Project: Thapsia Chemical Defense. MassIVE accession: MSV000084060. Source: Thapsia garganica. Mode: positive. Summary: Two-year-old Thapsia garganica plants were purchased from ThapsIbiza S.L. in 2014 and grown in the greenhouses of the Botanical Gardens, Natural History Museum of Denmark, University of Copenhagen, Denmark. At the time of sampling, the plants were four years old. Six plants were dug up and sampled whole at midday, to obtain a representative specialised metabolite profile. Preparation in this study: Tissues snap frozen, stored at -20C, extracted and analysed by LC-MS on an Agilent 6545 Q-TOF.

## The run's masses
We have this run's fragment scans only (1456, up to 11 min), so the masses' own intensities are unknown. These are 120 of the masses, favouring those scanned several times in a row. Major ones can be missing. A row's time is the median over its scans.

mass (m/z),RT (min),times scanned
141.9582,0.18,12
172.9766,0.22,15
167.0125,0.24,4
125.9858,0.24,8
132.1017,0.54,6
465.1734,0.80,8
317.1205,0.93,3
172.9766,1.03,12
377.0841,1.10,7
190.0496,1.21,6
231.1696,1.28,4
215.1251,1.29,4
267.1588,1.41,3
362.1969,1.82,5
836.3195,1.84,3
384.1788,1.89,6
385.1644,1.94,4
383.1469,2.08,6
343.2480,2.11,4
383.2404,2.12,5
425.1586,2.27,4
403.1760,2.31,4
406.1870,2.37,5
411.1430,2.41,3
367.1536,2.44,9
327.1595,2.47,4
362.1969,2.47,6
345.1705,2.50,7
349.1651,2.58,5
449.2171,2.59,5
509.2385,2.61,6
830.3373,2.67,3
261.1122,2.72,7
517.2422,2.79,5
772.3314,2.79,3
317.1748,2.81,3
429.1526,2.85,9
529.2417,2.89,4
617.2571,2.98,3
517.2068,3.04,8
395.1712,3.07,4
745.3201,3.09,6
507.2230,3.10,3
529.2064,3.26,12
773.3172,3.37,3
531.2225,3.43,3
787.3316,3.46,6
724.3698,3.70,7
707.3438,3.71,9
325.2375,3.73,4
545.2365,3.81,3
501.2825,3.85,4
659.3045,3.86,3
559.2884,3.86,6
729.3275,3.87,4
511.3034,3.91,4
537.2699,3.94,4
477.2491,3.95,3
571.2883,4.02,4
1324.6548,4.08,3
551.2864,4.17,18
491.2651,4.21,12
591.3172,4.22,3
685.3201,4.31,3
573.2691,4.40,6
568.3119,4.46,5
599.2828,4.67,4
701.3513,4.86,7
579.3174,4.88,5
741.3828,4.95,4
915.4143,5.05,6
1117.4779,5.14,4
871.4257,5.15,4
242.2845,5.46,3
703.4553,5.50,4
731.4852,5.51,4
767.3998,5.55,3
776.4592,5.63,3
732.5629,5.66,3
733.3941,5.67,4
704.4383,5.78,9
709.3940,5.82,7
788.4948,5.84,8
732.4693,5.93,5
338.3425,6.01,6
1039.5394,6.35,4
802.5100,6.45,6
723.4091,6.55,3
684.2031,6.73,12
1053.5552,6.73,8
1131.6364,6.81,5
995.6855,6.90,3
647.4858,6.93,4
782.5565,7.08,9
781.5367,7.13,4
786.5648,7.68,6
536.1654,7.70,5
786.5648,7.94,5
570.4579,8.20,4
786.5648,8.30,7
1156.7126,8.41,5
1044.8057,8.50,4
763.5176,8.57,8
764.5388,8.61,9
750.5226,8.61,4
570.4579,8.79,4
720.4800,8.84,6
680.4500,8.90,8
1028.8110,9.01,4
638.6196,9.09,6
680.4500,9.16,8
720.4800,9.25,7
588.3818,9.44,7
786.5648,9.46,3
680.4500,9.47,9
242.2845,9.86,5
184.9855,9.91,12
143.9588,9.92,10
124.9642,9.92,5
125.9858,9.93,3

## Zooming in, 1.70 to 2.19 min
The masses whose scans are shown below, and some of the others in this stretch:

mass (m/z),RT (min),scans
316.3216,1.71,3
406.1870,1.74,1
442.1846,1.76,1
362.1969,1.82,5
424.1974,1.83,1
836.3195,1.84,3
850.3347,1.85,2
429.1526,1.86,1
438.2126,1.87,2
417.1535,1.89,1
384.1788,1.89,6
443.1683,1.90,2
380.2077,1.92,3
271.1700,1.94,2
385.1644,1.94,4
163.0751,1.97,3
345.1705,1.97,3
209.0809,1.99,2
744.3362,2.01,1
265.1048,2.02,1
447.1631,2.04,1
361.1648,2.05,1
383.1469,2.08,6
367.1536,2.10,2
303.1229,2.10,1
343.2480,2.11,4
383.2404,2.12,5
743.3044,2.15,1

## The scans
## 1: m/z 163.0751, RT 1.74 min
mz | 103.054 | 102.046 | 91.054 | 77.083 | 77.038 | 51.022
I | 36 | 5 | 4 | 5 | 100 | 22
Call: Tentatively Methylcinnamate, COC(=O)C=Cc1ccccc1 or a related isomer (C10H10O2, [M+H]+). (p = 0.54).
Peak assignments:
103.054 C8H7+ loss of C2H4O2
91.054 C7H7+ loss of C3H4O2
77.038 C6H5+ loss of C4H6O2
51.022 C4H3+ loss of C6H8O2
Possible structures for C10H10O2 [M+H]+ (probability):
Methylcinnamate, COC(=O)C=Cc1ccccc1 (0.32)
something else (0.68)

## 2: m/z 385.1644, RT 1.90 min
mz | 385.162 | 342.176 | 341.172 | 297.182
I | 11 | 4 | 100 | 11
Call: Tentative composition C20H26NaO6+. A better scan would help confirm this. (p = 0.79).
Peak assignments:
385.162 C20H26NaO6+ (precursor)
341.172 C19H26NaO4+ loss of CO2

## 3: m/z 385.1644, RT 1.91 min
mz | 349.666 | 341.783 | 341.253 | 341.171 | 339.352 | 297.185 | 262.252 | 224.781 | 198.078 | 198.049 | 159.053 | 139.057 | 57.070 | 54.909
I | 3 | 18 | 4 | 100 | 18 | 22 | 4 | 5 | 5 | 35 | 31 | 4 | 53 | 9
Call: Tentative composition C20H26NaO6+. A better scan would help confirm this. (p = 0.80).
Peak assignments:
341.171 C19H26NaO4+ loss of CO2
57.070 C4H9+

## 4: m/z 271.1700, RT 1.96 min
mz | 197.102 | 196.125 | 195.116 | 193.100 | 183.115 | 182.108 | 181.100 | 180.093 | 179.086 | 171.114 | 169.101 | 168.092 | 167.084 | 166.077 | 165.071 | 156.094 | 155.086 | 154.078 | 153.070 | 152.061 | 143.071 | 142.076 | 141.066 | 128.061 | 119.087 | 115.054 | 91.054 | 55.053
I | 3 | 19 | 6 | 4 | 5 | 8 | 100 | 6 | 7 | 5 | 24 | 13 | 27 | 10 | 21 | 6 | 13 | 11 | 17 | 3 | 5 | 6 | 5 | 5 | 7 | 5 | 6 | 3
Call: C18H23O2+; most likely C18H22O2 as [M+H]+. No structure assigned. (p = 0.74).
Peak assignments:
196.125 C15H16+•
195.116 C15H15+ loss of C3H8O2
183.115 C14H15+ loss of C4H8O2
181.100 C14H13+ loss of C4H10O2
169.101 C13H13+ loss of C5H10O2
168.092 C13H12+•
167.084 C13H11+ loss of C5H12O2
155.086 C12H11+ loss of C6H12O2
154.078 C12H10+•
153.070 C12H9+ loss of C6H14O2
115.054 C9H7+ loss of C9H16O2
91.054 C7H7+ loss of C11H16O2

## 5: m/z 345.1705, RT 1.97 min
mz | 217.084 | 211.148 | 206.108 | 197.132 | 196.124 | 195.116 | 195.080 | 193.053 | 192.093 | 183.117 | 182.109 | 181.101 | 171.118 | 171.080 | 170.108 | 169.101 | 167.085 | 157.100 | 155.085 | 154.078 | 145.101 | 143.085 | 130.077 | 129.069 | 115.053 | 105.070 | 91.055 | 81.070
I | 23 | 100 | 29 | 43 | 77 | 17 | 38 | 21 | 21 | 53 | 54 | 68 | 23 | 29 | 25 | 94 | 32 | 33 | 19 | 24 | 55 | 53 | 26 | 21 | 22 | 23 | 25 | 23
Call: Tentative composition C20H25O5+. (p = 0.74).
Peak assignments:
217.084 C13H13O3+ loss of C7H12O2
211.148 C16H19+ loss of C4H6O5
206.108 C16H14+•
197.132 C15H17+ loss of C5H8O5
196.124 C15H16+•
195.116 C15H15+ loss of C5H10O5
195.080 C14H11O+ loss of C6H14O4
192.093 C15H12+•
183.117 C14H15+ loss of C6H10O5
182.109 C14H14+•
181.101 C14H13+ loss of C6H12O5
171.080 C12H11O+ loss of C8H14O4
170.108 C13H14+•
169.101 C13H13+ loss of C7H12O5
167.085 C13H11+ loss of C7H14O5
157.100 C12H13+ loss of C8H12O5
155.085 C12H11+ loss of C8H14O5
154.078 C12H10+•
145.101 C11H13+
143.085 C11H11+
130.077 C10H10+•
129.069 C10H9+
115.053 C9H7+
105.070 C8H9+
91.055 C7H7+
81.070 C6H9+

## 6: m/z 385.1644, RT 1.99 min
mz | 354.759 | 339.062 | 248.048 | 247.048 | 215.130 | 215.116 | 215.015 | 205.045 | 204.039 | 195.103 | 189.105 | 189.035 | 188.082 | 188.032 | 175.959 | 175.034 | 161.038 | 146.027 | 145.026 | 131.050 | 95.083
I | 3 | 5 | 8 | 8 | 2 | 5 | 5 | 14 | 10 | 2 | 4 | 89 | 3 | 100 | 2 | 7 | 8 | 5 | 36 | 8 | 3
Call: Tentative composition C20H26NaO6+. A better scan would help confirm this. (p = 0.61).
Peak assignments:
205.045 C9H10NaO4+ loss of C11H16O2
204.039 C9H9NaO4+•
188.032 C7H8O6+•
145.026 C7H6NaO2+
131.050 C9H7O+

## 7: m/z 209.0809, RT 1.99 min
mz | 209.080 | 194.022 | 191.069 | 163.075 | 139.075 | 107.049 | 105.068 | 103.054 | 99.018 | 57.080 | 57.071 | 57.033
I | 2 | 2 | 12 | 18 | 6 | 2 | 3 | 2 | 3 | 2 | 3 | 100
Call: The ion is C11H13O4+. (p = 0.99).
Peak assignments:
209.080 C11H13O4+ (precursor)
191.069 C11H11O3+ loss of H2O
163.075 C10H11O2+ loss of CH2O2
139.075 C8H11O2+ loss of C3H2O2
57.033 C3H5O+ loss of C8H8O3

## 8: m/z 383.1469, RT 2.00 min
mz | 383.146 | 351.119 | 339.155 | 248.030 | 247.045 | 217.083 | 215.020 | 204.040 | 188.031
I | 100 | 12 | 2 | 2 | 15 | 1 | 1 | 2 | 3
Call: C20H24NaO6+; most likely C20H24O6 as [M+Na]+. No structure assigned. A better scan would help confirm this. (p = 0.84).
Peak assignments:
383.146 C20H24NaO6+ (precursor)
351.119 C19H20NaO5+ loss of CH4O
339.155 C19H24NaO4+ loss of CO2
248.030 C12H8O6+•
217.083 C11H14NaO3+ loss of C9H10O3
204.040 C11H8O4+•
188.031 C7H8O6+•

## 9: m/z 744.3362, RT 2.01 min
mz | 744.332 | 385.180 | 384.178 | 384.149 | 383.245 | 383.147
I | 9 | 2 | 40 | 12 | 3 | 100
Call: Formula candidates: C42H50NO11+, score 0.14.

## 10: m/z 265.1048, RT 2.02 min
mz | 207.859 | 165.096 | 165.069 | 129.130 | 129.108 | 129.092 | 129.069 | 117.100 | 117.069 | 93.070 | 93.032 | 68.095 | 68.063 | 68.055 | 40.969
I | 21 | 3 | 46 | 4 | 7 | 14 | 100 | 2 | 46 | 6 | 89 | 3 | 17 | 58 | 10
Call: Tentative composition C12H18NaO5+. A better scan would help confirm this. (p = 0.73).
Peak assignments:
129.069 C10H9+
117.069 C9H9+
93.070 C7H9+ loss of C5H9NaO5
93.032 C4H6NaO+ loss of C8H12O4

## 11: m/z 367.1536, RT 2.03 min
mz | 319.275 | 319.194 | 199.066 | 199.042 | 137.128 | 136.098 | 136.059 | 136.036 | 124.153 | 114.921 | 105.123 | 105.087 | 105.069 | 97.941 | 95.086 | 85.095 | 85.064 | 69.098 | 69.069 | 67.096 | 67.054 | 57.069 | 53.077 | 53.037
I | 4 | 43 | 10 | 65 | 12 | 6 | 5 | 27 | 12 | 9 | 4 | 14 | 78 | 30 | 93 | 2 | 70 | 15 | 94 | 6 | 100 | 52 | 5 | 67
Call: Tentative composition C20H24NaO5+. A better scan would help confirm this. (p = 0.72).
Peak assignments:
105.069 C8H9+
95.086 C7H11+
85.064 C5H9O+
69.069 C5H9+
67.054 C5H7+
57.069 C4H9+

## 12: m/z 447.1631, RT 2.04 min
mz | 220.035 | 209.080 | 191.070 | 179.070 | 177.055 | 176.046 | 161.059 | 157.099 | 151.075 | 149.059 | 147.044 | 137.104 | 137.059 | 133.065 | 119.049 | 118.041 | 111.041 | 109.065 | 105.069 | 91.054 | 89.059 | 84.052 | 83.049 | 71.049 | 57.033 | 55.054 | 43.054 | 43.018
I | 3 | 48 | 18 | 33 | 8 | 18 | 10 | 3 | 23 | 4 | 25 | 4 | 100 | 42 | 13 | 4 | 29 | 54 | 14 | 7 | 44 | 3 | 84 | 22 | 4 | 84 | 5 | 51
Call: C21H28NaO9+; most likely C21H28O9 as [M+Na]+. No structure assigned. (p = 0.78).
Peak assignments:
209.080 C11H13O4+
191.070 C11H11O3+
179.070 C10H11O3+
177.055 C10H9O3+
176.046 C10H8O3+•
161.059 C10H9O2+
151.075 C9H11O2+
149.059 C9H9O2+
147.044 C9H7O2+
137.059 C8H9O2+
133.065 C9H9O+
119.049 C8H7O+
111.041 C4H8NaO2+
109.065 C7H9O+
105.069 C8H9+
91.054 C7H7+
89.059 C4H9O2+
83.049 C5H7O+
71.049 C4H7O+
57.033 C3H5O+
55.054 C4H7+
43.054 C3H7+
43.018 C2H3O+

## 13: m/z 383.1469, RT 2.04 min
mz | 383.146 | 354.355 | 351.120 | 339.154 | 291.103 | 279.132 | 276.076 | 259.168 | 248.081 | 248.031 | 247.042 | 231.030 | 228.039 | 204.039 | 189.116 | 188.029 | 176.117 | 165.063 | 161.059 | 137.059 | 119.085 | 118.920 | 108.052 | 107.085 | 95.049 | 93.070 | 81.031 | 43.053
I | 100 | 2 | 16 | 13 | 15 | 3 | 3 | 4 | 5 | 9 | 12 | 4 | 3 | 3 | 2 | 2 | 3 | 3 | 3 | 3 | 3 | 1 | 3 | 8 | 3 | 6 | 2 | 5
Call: Tentative composition C20H24NaO6+. (p = 0.82).
Peak assignments:
383.146 C20H24NaO6+ (precursor)
351.120 C19H20NaO5+ loss of CH4O
339.154 C19H24NaO4+ loss of CO2
248.031 C12H8O6+•
231.030 C12H7O5+ loss of C8H17NaO
204.039 C9H9NaO4+•
161.059 C10H9O2+
137.059 C8H9O2+
119.085 C9H11+
107.085 C8H11+
95.049 C6H7O+
93.070 C7H9+
81.031 C3H6NaO+
43.053 C3H7+

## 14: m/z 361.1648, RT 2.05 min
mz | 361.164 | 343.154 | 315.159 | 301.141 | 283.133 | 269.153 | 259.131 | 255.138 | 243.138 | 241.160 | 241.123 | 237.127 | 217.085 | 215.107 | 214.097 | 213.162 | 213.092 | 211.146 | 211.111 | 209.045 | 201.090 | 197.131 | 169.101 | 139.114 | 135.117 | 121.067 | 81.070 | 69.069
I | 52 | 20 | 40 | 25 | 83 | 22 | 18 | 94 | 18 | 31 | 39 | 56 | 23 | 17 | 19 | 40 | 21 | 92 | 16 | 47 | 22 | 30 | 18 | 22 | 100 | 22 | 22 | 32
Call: Comes out with scan 8, and the two masses fit one molecule, C20H24O6, as [M+Na]+ there and [M+H]+ here. So this ion is probably C20H25O6+.
Peak assignments:
361.164 C20H25O6+ (precursor)
343.154 C20H23O5+ loss of H2O
315.159 C19H23O4+ loss of CH2O2
301.141 C18H21O4+ loss of C2H4O2
283.133 C18H19O3+ loss of C2H6O3
269.153 C18H21O2+ loss of C2H4O4
259.131 C16H19O3+ loss of C4H6O3
255.138 C17H19O2+ loss of C3H6O4
243.138 C16H19O2+ loss of C4H6O4
241.160 C17H21O+ loss of C3H4O5
241.123 C16H17O2+ loss of C4H8O4
237.127 C17H17O+ loss of C3H8O5
217.085 C13H13O3+ loss of C7H12O3
215.107 C14H15O2+ loss of C6H10O4
214.097 C14H14O2+•
213.162 C16H21+ loss of C4H4O6
213.092 C14H13O2+ loss of C6H12O4
211.146 C16H19+ loss of C4H6O6
211.111 C15H15O+ loss of C5H10O5
209.045 C10H9O5+ loss of C10H16O
201.090 C13H13O2+ loss of C7H12O4
197.131 C15H17+ loss of C5H8O6
169.101 C13H13+ loss of C7H12O6
135.117 C10H15+
81.070 C6H9+
69.069 C5H9+
Possible structures for C20H24O6 [M+H]+ (probability):
C=C1CC23CC1(O)CCC2C12CCC(=O)C(C)(C(=O)O1)C2C3C(=O)OC (0.07)
C=C1CC23CC1(O)CCC2C12CC4OC4C(C)(C(=O)O1)C2C3C(=O)OC (0.05)
C=C1CC23CC1(O)CCC2C12CC=CC(CO)(C(=O)O1)C2C3C(=O)OC (0.04)
something else (0.84)

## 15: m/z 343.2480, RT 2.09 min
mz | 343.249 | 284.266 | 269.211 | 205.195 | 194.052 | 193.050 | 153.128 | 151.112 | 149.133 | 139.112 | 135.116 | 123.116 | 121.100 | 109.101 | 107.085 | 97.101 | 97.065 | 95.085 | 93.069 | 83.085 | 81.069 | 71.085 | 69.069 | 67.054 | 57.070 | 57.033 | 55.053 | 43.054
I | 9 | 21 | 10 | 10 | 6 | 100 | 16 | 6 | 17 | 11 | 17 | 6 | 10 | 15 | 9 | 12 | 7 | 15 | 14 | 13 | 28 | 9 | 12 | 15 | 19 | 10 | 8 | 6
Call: C19H35O5+; most likely C19H34O5 as [M+H]+. No structure assigned. (p = 0.80).
Peak assignments:
343.249 C19H35O5+ (precursor)
269.211 C16H29O3+ loss of C3H6O2
205.195 C15H25+ loss of C4H10O5
153.128 C10H17O+ loss of C9H18O4
151.112 C10H15O+ loss of C9H20O4
149.133 C11H17+ loss of C8H18O5
139.112 C9H15O+
135.116 C10H15+
123.116 C9H15+
121.100 C9H13+
109.101 C8H13+
107.085 C8H11+
97.101 C7H13+
97.065 C6H9O+
95.085 C7H11+
93.069 C7H9+
83.085 C6H11+
81.069 C6H9+
71.085 C5H11+
69.069 C5H9+
67.054 C5H7+
57.070 C4H9+
57.033 C3H5O+
55.053 C4H7+
43.054 C3H7+

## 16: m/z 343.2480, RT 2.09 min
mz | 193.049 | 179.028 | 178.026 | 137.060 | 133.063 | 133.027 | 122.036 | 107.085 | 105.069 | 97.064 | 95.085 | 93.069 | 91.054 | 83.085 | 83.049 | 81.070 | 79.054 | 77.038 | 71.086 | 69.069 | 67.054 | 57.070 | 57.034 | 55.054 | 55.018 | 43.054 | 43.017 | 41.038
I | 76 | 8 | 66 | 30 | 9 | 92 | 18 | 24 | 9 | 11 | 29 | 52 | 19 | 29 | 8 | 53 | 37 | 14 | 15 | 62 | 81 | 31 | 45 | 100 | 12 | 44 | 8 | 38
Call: Tentative composition C19H35O5+. Another ion of the same compound would help confirm this. (p = 0.86).
Peak assignments:
137.060 C8H9O2+
133.027 C8H5O2+
122.036 C7H6O2+•
107.085 C8H11+
105.069 C8H9+
97.064 C6H9O+
95.085 C7H11+
93.069 C7H9+
91.054 C7H7+
83.085 C6H11+
83.049 C5H7O+
81.070 C6H9+
79.054 C6H7+
77.038 C6H5+
71.086 C5H11+
69.069 C5H9+
67.054 C5H7+
57.070 C4H9+
57.034 C3H5O+
55.054 C4H7+
55.018 C3H3O+
43.054 C3H7+
43.017 C2H3O+
41.038 C3H5+

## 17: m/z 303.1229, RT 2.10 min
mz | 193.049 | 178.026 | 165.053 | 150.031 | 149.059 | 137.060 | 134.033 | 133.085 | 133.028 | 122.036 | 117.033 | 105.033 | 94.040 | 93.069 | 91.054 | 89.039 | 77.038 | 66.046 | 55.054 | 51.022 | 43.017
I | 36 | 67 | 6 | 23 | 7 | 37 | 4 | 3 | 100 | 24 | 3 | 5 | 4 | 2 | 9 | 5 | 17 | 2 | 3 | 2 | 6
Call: C17H19O5+; most likely C17H18O5 as [M+H]+. No structure assigned. (p = 0.95). Class: Coumarins and derivatives.
Peak assignments:
193.049 C10H9O4+ loss of C7H10O
178.026 C9H6O4+•
165.053 C9H9O3+ loss of C8H10O2
150.031 C8H6O3+•
149.059 C9H9O2+ loss of C8H10O3
137.060 C8H9O2+ loss of C9H10O3
133.028 C8H5O2+ loss of C9H14O3
122.036 C7H6O2+•
105.033 C7H5O+ loss of C10H14O4
91.054 C7H7+
89.039 C7H5+
77.038 C6H5+
43.017 C2H3O+
Possible structures for C17H18O5 [M+H]+ (probability):
COc1cc2ccc(=O)oc2cc1OCC=C(C)CCC=O (in silico) (0.15)
something else (0.85)

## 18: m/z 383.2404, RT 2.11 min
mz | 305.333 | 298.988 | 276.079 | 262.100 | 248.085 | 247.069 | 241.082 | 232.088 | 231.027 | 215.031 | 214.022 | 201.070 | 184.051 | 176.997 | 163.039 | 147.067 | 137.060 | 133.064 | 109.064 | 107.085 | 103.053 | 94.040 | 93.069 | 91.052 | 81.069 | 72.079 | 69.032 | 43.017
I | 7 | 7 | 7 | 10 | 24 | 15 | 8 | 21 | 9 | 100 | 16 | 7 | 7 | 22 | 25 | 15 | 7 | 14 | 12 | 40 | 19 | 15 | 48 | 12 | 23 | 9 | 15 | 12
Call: The ion is C19H36NaO6+. Another ion of the same compound would help confirm this.

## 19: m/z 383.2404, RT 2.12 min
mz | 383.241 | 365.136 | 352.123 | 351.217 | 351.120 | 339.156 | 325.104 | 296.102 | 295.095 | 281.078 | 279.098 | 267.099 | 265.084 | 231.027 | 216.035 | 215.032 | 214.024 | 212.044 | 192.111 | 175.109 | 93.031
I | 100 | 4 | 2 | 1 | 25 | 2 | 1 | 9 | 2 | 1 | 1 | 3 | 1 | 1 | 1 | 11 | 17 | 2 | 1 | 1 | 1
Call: The ion is C19H36NaO6+. Another ion of the same compound would help confirm this.

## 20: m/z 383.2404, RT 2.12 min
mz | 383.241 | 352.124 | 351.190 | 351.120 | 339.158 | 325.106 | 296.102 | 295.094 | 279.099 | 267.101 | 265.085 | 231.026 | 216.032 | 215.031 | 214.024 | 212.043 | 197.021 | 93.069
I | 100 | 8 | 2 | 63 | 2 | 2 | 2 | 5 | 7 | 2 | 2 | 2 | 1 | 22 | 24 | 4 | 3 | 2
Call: The ion is C19H36NaO6+. Another ion of the same compound would help confirm this. Some main peaks are unassigned, so the spectrum may be mixed.

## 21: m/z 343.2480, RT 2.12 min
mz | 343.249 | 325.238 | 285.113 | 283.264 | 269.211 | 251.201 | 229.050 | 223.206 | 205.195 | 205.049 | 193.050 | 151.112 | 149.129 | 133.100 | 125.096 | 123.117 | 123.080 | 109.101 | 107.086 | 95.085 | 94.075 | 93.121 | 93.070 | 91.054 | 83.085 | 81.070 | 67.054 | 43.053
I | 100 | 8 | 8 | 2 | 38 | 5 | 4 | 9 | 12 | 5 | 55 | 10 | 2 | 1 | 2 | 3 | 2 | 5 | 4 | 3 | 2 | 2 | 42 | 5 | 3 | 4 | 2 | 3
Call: The ion is C19H35O5+. A better scan would help confirm this. (p = 0.91).
Peak assignments:
343.249 C19H35O5+ (precursor)
325.238 C19H33O4+ loss of H2O
269.211 C16H29O3+ loss of C3H6O2
251.201 C16H27O2+ loss of C3H8O3
223.206 C15H27O+ loss of C4H8O4
205.195 C15H25+ loss of C4H10O5
151.112 C10H15O+ loss of C9H20O4
123.117 C9H15+
109.101 C8H13+
107.086 C8H11+
95.085 C7H11+
93.070 C7H9+
91.054 C7H7+
83.085 C6H11+
81.070 C6H9+
67.054 C5H7+
43.053 C3H7+
Possible structures for C19H34O5 [M+H]+ (probability):
2-(hydroxymethyl)-1,4-dioxacycloicosane-5,20-dione, O=C1CCCCCCCCCCCCCCC(=O)OC(CO)CO1 (0.25)
16-(oxiran-2-ylmethoxy)-16-oxohexadecanoic acid, O=C(O)CCCCCCCCCCCCCCC(=O)OCC1CO1 (0.04)
2-[4-(oxiran-2-ylmethoxy)-4-oxobutyl]dodecanoic acid, CCCCCCCCCCC(CCCC(=O)OCC1CO1)C(=O)O (0.04)
something else (0.67)

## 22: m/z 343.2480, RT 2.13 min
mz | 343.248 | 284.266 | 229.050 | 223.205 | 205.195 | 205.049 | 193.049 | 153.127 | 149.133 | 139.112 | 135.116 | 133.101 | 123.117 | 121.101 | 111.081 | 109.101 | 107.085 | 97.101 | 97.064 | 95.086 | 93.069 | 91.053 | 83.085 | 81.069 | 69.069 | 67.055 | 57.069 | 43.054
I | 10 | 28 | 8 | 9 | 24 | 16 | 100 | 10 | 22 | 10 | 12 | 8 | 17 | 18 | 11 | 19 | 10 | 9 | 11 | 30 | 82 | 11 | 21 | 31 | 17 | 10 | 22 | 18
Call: C19H35O5+; most likely C19H34O5 as [M+H]+. No structure assigned. (p = 0.80).
Peak assignments:
343.248 C19H35O5+ (precursor)
223.205 C15H27O+ loss of C4H8O4
205.195 C15H25+ loss of C4H10O5
153.127 C10H17O+ loss of C9H18O4
149.133 C11H17+ loss of C8H18O5
139.112 C9H15O+
135.116 C10H15+
133.101 C10H13+
123.117 C9H15+
121.101 C9H13+
109.101 C8H13+
107.085 C8H11+
97.101 C7H13+
97.064 C6H9O+
95.086 C7H11+
93.069 C7H9+
91.053 C7H7+
83.085 C6H11+
81.069 C6H9+
69.069 C5H9+
67.055 C5H7+
57.069 C4H9+
43.054 C3H7+

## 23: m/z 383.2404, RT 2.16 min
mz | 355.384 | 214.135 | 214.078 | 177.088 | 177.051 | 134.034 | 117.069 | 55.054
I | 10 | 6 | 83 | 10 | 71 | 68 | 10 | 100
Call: C19H36NaO6+; most likely C19H36O6 as [M+Na]+. No structure assigned. Another ion of the same compound would help confirm this. (p = 0.92).
Peak assignments:
177.088 C9H14NaO2+
117.069 C9H9+
55.054 C4H7+

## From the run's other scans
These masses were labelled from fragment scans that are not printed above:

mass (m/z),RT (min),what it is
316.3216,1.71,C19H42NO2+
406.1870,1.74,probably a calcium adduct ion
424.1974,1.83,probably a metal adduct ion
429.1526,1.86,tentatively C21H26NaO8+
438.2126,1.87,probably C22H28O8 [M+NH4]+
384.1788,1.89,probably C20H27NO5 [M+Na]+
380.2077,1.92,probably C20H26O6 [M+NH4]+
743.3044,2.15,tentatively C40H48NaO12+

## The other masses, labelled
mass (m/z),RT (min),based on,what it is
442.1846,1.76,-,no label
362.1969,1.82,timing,probably [M+H]+ of the molecule that gives 384.1788 (C20H27NO5)
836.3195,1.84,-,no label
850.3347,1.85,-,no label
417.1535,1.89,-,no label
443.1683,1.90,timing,probably [M+Na]+ of the molecule that gives 438.2126 (C22H28O8)
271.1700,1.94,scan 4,probably C18H22O2 [M+H]+
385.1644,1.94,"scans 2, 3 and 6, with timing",probably [M+Na]+ of the molecule that gives 380.2077 (C20H26O6)
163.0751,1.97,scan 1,"tentatively Methylcinnamate or an isomer, C10H10O2 [M+H]+"
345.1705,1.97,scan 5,tentatively C20H25O5+
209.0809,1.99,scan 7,C11H13O4+
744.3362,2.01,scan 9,no label
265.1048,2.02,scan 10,tentatively C12H18NaO5+
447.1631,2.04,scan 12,probably C21H28O9 [M+Na]+
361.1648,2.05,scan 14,probably C20H24O6 [M+H]+
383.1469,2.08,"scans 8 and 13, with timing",probably [M+Na]+ of the molecule that gives 361.1648 (C20H24O6)
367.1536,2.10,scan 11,tentatively C20H24NaO5+
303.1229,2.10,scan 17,probably C17H18O5 [M+H]+
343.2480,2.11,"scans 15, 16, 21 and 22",probably C19H34O5 [M+H]+
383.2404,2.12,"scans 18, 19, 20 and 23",probably C19H36O6 [M+Na]+

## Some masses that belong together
- At 1.87 min, 2 masses probably come from one molecule, C22H28O8: 438.2126 [M+NH4]+ and 443.1683 [M+Na]+.
- At 1.89 min, 2 masses probably come from one molecule, C20H27NO5: 384.1788 [M+Na]+ and 362.1969 [M+H]+.
- At 1.92 min, 2 masses probably come from one molecule, C20H26O6: 380.2077 [M+NH4]+ and 385.1644 [M+Na]+.
- At 2.05 min, 2 masses probably come from one molecule, C20H24O6: 361.1648 [M+H]+ and 383.1469 [M+Na]+.